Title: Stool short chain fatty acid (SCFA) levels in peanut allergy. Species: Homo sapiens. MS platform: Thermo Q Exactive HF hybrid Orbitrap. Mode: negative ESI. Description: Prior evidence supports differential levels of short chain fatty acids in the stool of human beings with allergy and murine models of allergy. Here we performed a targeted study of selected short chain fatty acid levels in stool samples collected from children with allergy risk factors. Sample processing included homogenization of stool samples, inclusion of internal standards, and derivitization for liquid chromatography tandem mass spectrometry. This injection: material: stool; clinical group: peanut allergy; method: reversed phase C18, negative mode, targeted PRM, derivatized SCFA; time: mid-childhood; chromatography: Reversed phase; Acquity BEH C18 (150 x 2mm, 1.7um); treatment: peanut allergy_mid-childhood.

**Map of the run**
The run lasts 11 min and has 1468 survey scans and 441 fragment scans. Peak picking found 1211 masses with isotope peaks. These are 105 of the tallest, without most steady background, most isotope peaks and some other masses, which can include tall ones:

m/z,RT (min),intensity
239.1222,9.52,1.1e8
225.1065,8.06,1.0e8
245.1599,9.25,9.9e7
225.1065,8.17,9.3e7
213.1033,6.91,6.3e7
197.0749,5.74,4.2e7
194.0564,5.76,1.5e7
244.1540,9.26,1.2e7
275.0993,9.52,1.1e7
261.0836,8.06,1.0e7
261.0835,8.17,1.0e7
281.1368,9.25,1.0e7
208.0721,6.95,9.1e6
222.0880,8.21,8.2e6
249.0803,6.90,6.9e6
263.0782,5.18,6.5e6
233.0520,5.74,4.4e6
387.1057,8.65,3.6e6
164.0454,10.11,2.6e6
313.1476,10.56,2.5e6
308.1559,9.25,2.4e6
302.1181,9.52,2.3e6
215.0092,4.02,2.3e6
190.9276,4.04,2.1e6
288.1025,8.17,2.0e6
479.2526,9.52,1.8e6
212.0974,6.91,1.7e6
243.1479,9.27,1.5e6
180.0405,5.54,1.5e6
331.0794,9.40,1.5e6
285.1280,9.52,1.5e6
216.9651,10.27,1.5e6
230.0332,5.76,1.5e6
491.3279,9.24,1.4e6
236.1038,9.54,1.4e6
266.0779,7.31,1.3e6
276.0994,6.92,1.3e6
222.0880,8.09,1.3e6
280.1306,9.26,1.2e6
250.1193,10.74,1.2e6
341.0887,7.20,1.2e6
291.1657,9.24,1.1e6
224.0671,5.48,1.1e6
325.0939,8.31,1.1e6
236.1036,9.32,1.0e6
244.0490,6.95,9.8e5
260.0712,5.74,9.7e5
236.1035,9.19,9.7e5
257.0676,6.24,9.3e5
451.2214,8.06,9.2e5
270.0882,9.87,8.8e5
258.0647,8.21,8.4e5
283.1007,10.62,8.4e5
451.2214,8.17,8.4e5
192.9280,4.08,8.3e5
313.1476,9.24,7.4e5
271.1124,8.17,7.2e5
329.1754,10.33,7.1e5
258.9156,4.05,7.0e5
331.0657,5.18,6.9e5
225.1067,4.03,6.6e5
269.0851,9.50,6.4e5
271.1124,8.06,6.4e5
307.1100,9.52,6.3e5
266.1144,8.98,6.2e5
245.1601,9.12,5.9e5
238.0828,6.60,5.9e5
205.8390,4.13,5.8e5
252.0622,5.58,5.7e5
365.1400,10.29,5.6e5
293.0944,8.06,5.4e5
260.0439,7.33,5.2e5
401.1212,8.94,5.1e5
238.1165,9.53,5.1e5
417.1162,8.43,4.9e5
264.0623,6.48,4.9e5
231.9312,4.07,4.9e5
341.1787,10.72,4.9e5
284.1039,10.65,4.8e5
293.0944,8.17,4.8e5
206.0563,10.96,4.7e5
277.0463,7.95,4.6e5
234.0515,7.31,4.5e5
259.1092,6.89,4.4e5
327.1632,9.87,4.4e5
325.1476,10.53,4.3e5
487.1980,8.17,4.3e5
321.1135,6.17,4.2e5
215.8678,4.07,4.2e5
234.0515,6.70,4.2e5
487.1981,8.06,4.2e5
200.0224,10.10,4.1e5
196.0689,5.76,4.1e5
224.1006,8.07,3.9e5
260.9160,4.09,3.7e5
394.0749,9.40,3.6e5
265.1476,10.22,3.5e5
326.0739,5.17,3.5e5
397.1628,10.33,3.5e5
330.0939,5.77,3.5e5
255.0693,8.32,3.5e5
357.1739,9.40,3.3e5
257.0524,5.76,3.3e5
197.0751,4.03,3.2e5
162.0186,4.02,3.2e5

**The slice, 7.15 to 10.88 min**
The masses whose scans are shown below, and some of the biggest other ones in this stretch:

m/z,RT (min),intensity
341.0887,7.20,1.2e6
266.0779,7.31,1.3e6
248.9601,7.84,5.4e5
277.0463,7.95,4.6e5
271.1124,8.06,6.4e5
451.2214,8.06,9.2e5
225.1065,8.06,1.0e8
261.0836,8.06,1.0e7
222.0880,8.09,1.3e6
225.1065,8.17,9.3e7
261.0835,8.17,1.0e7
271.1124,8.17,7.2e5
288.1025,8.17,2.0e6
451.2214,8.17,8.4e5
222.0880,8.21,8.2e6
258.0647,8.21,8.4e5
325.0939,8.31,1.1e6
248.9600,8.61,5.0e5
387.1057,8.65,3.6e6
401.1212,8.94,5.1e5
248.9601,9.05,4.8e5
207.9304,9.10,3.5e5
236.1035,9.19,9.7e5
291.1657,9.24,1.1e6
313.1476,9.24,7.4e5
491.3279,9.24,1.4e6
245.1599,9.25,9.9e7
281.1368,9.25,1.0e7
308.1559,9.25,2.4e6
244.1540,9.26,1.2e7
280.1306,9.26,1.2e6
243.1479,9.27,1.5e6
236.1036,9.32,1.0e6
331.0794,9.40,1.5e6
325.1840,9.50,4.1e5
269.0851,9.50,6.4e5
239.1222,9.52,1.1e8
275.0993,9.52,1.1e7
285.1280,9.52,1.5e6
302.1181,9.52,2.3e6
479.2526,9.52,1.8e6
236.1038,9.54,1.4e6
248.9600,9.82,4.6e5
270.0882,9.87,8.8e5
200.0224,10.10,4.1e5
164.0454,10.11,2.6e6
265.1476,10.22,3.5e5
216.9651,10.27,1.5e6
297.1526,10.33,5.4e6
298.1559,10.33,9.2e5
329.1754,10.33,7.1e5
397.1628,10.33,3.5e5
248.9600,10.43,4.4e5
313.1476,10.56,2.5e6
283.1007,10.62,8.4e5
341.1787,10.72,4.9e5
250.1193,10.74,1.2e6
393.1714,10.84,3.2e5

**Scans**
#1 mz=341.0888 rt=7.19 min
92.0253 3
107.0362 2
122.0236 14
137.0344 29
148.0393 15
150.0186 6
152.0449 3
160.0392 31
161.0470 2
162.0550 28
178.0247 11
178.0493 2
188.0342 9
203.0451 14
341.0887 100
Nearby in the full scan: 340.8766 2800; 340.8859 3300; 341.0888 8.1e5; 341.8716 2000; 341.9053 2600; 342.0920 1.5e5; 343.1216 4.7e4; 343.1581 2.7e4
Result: Ion formula probably C16H13N4O5-. Confidence 0.73.
Assigned peaks:
341.0887 C16H13N4O5- precursor
203.0451 C10H7N2O3-
188.0342 C10H6NO3-
178.0247 C7H4N3O3-
162.0550 C9H8NO2-
161.0470 C7H5N4O-
160.0392 C9H6NO2-
150.0186 C7H4NO3-
148.0393 C8H6NO2-
137.0344 C6H5N2O2-
122.0236 C6H4NO2-
107.0362 C4H3N4-
92.0253 C4H2N3-

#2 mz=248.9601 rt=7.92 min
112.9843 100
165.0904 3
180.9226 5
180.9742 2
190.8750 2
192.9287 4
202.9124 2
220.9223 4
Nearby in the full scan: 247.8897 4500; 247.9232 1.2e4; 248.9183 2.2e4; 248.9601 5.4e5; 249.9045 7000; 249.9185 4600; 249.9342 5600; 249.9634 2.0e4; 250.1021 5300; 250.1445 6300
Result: Likely inorganic or metal-containing ion. Confidence 0.80.

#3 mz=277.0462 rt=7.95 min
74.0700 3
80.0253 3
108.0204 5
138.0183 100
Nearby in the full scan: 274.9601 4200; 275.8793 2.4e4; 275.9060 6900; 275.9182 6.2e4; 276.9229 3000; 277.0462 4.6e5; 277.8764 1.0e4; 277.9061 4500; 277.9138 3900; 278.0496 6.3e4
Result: Ion formula probably C12H9N2O6-. This scan alone may not settle the call. Confidence 0.79.
Assigned peaks:
138.0183 C6H4NO3-

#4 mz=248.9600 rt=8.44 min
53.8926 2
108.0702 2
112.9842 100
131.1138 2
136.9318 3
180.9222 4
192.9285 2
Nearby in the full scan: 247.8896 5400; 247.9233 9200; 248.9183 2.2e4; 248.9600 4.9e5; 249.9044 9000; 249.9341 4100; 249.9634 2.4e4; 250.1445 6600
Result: Reads as salt cluster ion (C4H4O8Na3-). This scan alone may not settle the call. Confidence 0.95.

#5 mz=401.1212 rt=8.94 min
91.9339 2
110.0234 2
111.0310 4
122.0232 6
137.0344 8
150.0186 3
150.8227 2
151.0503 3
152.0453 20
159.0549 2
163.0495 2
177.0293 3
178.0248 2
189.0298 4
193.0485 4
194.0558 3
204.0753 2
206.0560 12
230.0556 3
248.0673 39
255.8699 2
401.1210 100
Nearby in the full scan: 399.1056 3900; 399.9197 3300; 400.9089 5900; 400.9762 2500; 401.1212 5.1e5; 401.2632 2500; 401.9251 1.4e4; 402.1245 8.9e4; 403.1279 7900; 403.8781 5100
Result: Ion formula probably C17H17N6O6-. Confidence 0.89.
Assigned peaks:
401.1210 C17H17N6O6- precursor
248.0673 C11H10N3O4-
230.0556 C11H8N3O3-
206.0560 C9H8N3O3-
194.0558 C8H8N3O3-
189.0298 C9H5N2O3-
178.0248 C7H4N3O3-
177.0293 C8H5N2O3-
159.0549 C9H7N2O-
152.0453 C6H6N3O2-
151.0503 C7H7N2O2-
150.0186 C7H4NO3-
137.0344 C6H5N2O2-
122.0232 C4H2N4O-•

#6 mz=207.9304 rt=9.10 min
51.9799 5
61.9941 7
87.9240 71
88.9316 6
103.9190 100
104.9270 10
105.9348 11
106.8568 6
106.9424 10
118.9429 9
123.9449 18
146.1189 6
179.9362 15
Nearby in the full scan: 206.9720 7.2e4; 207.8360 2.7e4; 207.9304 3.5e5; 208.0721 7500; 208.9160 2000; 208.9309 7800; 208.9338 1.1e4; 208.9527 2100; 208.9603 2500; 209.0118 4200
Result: Likely inorganic or metal-containing ion. Confidence 0.80.

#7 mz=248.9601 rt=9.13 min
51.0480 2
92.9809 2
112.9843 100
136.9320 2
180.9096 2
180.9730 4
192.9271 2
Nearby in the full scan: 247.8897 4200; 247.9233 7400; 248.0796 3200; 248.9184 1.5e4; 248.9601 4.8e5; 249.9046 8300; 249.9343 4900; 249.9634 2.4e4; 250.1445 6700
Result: Reads as salt cluster ion (C4H4O8Na3-). This scan alone may not settle the call. Confidence 0.95.

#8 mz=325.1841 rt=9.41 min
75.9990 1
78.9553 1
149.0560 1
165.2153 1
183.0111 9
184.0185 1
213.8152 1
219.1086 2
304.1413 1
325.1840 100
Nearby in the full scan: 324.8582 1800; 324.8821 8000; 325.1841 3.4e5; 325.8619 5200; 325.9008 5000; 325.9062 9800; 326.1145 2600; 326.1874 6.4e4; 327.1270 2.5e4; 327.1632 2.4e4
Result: [M-H]- of C18H30O3S; a weak lead is Dodecylbenzenesulfonic acid, CCCCCCCCCCCCc1ccc(S(=O)(=O)O)cc1 or something close to it. Confidence 0.61. Class: Benzene and substituted derivatives.
Assigned peaks:
325.1840 C18H29O3S- precursor
184.0185 C8H8O3S-•
183.0111 C8H7O3S-

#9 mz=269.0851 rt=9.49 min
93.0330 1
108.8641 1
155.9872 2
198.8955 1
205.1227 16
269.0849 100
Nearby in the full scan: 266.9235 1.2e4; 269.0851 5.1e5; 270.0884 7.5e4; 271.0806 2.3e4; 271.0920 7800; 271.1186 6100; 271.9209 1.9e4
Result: Formula candidates: C13H17O4S- 0.71. Top candidate: [M-H]- of C13H18O4S. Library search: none.

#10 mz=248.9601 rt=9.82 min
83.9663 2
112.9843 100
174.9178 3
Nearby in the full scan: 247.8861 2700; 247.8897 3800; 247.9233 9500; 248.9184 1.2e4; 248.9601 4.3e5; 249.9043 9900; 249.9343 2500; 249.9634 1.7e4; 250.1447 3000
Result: Reads as salt cluster ion (C4H4O8Na3-). This scan alone may not settle the call. Confidence 0.95.

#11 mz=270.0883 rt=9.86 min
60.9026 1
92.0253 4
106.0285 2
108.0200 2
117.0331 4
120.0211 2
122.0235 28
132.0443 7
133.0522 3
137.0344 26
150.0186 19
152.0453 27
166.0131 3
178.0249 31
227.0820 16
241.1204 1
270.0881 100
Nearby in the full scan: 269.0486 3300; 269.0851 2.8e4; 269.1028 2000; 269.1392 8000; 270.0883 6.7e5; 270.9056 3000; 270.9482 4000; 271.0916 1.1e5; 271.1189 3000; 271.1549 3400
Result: Likely N'-(4-nitrophenyl)-2-phenylacetohydrazide, O=C(Cc1ccccc1)NNc1ccc([N+](=O)[O-])cc1 (C14H13N3O3, [M-H]-). Confidence 0.74.
Assigned peaks:
270.0881 C14H12N3O3- precursor
227.0820 C13H11N2O2- loss of HNCO
178.0249 C7H4N3O3- (piece *C(=O)NNc1ccc([N+](=O)[O-])cc1)
152.0453 C6H6N3O2- (piece *NNc1ccc([N+](=O)[O-])cc1)
150.0186 C7H4NO3-
137.0344 C6H5N2O2- (piece *Nc1ccc([N+](=O)[O-])cc1)
132.0443 C8H6NO- (piece *NC(=O)Cc1ccccc1)
122.0235 C6H4NO2- (piece *c1ccc([N+](=O)[O-])cc1)
108.0200 C4H2N3O-
106.0285 C6H4NO-
92.0253 C4H2N3-
Ranked candidates for C14H13N3O3 [M-H]-:
N'-(4-nitrophenyl)-2-phenylacetohydrazide, O=C(Cc1ccccc1)NNc1ccc([N+](=O)[O-])cc1 (0.74)
something else (0.26)

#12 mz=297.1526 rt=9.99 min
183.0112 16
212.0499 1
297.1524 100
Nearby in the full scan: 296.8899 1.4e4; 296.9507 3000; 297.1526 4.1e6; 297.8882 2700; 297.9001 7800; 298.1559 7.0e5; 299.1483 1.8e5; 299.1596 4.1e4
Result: Likely metal adduct ion. Confidence 0.58.

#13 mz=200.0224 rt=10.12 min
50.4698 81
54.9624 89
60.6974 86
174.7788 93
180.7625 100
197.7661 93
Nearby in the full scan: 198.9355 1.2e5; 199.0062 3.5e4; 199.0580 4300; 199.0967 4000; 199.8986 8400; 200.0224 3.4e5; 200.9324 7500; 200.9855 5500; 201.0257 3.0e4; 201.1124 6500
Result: Ion formula probably C7H7ClN3O2-. This ion alone may not settle the call. Much of the strong signal is not assigned to this ion.

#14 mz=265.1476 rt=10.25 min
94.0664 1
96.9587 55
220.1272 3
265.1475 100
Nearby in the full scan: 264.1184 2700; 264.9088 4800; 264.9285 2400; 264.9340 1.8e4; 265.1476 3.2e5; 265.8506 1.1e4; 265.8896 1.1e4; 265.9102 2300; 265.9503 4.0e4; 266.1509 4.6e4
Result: Ion formula probably C12H25O4S-.

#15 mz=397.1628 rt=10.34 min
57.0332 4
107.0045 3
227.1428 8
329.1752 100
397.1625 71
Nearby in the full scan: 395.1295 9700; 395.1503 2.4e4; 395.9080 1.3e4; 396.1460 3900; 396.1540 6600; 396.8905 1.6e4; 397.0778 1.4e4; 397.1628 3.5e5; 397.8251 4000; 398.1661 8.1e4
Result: [M-H+HCOONa]- of C20H26O4; best candidate, uncertain: 15-Hydroxy-7-oxodehydroabietic acid, CC(C)(O)c1ccc2c(c1)C(=O)CC1C(C)(C(=O)O)CCCC21C. Confidence 0.61. Class: Prenol lipids. This ion alone may not settle the call.
Assigned peaks:
397.1625 C21H26NaO6- precursor
329.1752 C20H25O4- loss of CHNaO2
227.1428 C16H19O-

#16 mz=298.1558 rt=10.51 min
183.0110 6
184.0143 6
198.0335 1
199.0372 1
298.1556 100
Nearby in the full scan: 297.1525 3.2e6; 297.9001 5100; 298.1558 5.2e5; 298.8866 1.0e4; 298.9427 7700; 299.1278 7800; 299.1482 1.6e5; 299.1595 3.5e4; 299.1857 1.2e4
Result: C16H25O3S-; most likely C16H26O3S as [M-H]-. No structure assigned. Confidence 0.93. Class: Benzene and substituted derivatives. What was isolated is the M+1 isotope of that ion.

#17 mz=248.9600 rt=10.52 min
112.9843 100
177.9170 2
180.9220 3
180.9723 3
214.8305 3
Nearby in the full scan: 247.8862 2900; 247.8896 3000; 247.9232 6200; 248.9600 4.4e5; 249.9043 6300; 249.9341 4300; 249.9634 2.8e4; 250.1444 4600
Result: Likely inorganic or metal-containing ion. Confidence 0.65.

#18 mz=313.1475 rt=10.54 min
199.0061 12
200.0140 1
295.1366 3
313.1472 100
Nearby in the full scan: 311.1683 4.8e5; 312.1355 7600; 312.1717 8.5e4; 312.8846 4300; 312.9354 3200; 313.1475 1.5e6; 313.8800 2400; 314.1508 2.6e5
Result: Ion formula probably C16H25O4S-. Confidence 0.67.
Assigned peaks:
313.1472 C16H25O4S- precursor
295.1366 C16H23O3S- loss of H2O
200.0140 C8H8O4S-•
199.0061 C8H7O4S-

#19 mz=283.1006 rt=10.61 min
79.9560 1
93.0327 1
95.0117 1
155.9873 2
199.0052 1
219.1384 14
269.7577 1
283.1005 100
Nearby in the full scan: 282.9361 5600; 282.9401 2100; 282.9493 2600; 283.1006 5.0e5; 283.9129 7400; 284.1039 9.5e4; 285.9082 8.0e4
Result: Ion formula probably C14H19O4S-. This scan alone may not settle the call. Confidence 0.89.
Assigned peaks:
283.1005 C14H19O4S- precursor
219.1384 C14H19O2- loss of O2S
155.9873 C6H4O3S-•
Ranked candidates for C14H20O4S [M-H]-:
4-octanoylbenzenesulfonic acid, CCCCCCCC(=O)c1ccc(S(=O)(=O)O)cc1 (0.11)
4-(2-ethylhexanoyl)benzenesulfonic acid, CCCCC(CC)C(=O)c1ccc(S(=O)(=O)O)cc1 (0.03)
something else (0.86)

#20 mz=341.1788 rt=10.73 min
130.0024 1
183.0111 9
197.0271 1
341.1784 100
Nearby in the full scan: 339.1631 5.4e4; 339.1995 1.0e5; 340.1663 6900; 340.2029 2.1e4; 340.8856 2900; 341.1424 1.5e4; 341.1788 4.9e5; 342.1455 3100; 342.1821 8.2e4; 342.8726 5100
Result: Ion formula probably C18H29O4S-. Confidence 0.89.
Assigned peaks:
341.1784 C18H29O4S- precursor
197.0271 C9H9O3S-
183.0111 C8H7O3S-
Ranked candidates for C18H30O4S [M-H]-:
CCC(CCCCCCCCCO)c1ccc(S(=O)(=O)O)cc1 (in silico) (0.10)
something else (0.90)

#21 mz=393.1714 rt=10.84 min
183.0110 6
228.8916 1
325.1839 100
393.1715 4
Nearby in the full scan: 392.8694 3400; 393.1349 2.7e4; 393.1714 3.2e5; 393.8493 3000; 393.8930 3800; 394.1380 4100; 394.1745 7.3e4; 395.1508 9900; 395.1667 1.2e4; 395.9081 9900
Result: Ion formula probably C19H30NaO5S-. This ion alone may not settle the call. Confidence 0.58.
Assigned peaks:
393.1715 C19H30NaO5S- precursor
325.1839 C18H29O3S- loss of CHNaO2
183.0110 C8H7O3S-

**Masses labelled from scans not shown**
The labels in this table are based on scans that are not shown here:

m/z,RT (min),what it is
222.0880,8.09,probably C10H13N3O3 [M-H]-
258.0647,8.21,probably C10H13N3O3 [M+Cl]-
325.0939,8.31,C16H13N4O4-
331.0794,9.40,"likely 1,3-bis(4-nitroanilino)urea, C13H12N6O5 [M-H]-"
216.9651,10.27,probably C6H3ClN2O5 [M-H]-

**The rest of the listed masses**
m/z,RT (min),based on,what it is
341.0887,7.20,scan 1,tentatively C16H13N4O5-
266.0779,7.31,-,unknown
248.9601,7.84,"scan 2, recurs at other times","probably an inorganic or metal-containing ion (perhaps background, or a peak's tail)"
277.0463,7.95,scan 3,tentatively C12H9N2O6-
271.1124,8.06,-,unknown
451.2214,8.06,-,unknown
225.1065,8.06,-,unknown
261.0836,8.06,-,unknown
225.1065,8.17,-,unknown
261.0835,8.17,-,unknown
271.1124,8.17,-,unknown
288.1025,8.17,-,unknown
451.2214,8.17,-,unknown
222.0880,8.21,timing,probably [M-H]- of the molecule that gives 258.0647 (C10H13N3O3)
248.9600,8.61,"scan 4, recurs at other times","probably a salt cluster ion (perhaps background, or a peak's tail)"
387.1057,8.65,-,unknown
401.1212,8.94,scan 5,tentatively C17H17N6O6-
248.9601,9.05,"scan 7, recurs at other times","probably a salt cluster ion (perhaps background, or a peak's tail)"
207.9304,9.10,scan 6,probably an inorganic or metal-containing ion
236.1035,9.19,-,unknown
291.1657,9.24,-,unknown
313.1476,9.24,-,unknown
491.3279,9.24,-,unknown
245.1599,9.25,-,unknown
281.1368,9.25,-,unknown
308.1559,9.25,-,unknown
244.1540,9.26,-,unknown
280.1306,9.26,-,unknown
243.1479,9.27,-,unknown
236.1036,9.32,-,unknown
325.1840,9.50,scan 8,"tentatively Dodecylbenzenesulfonic acid or an isomer, C18H30O3S [M-H]-, usually a lab contaminant"
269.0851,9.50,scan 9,unknown
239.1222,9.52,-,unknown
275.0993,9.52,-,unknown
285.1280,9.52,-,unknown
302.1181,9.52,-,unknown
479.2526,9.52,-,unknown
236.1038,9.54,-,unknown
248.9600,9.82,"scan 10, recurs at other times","probably a salt cluster ion (perhaps background, or a peak's tail)"
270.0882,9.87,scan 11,"likely N'-(4-nitrophenyl)-2-phenylacetohydrazide, C14H13N3O3 [M-H]-"
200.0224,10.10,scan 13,tentatively C7H7ClN3O2- (the spectrum may be mixed)
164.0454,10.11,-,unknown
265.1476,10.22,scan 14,tentatively C12H25O4S-
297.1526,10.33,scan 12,probably a metal adduct ion
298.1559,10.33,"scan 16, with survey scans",probably an isotope peak of 297.1526
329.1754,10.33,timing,probably [M-H]- of the molecule that gives 397.1628 (tentatively 15-Hydroxy-7-oxodehydroabietic acid)
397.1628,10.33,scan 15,"tentatively 15-Hydroxy-7-oxodehydroabietic acid, C20H26O4 [M-H+HCOONa]-"
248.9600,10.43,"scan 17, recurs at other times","probably an inorganic or metal-containing ion (perhaps background, or a peak's tail)"
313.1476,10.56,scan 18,tentatively C16H25O4S-
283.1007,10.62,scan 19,tentatively C14H19O4S-
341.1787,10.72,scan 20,tentatively C18H29O4S-
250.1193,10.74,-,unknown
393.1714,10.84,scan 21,tentatively C19H30NaO5S-

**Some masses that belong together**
- At 8.21 min, 2 masses probably come from one molecule, C10H13N3O3: 258.0647 [M+Cl]- and 222.0880 [M-H]-.
- At 10.33 min, 2 masses probably come from one molecule, tentatively 15-Hydroxy-7-oxodehydroabietic acid (C20H26O4): 397.1628 [M-H+HCOONa]- and 329.1754 [M-H]-.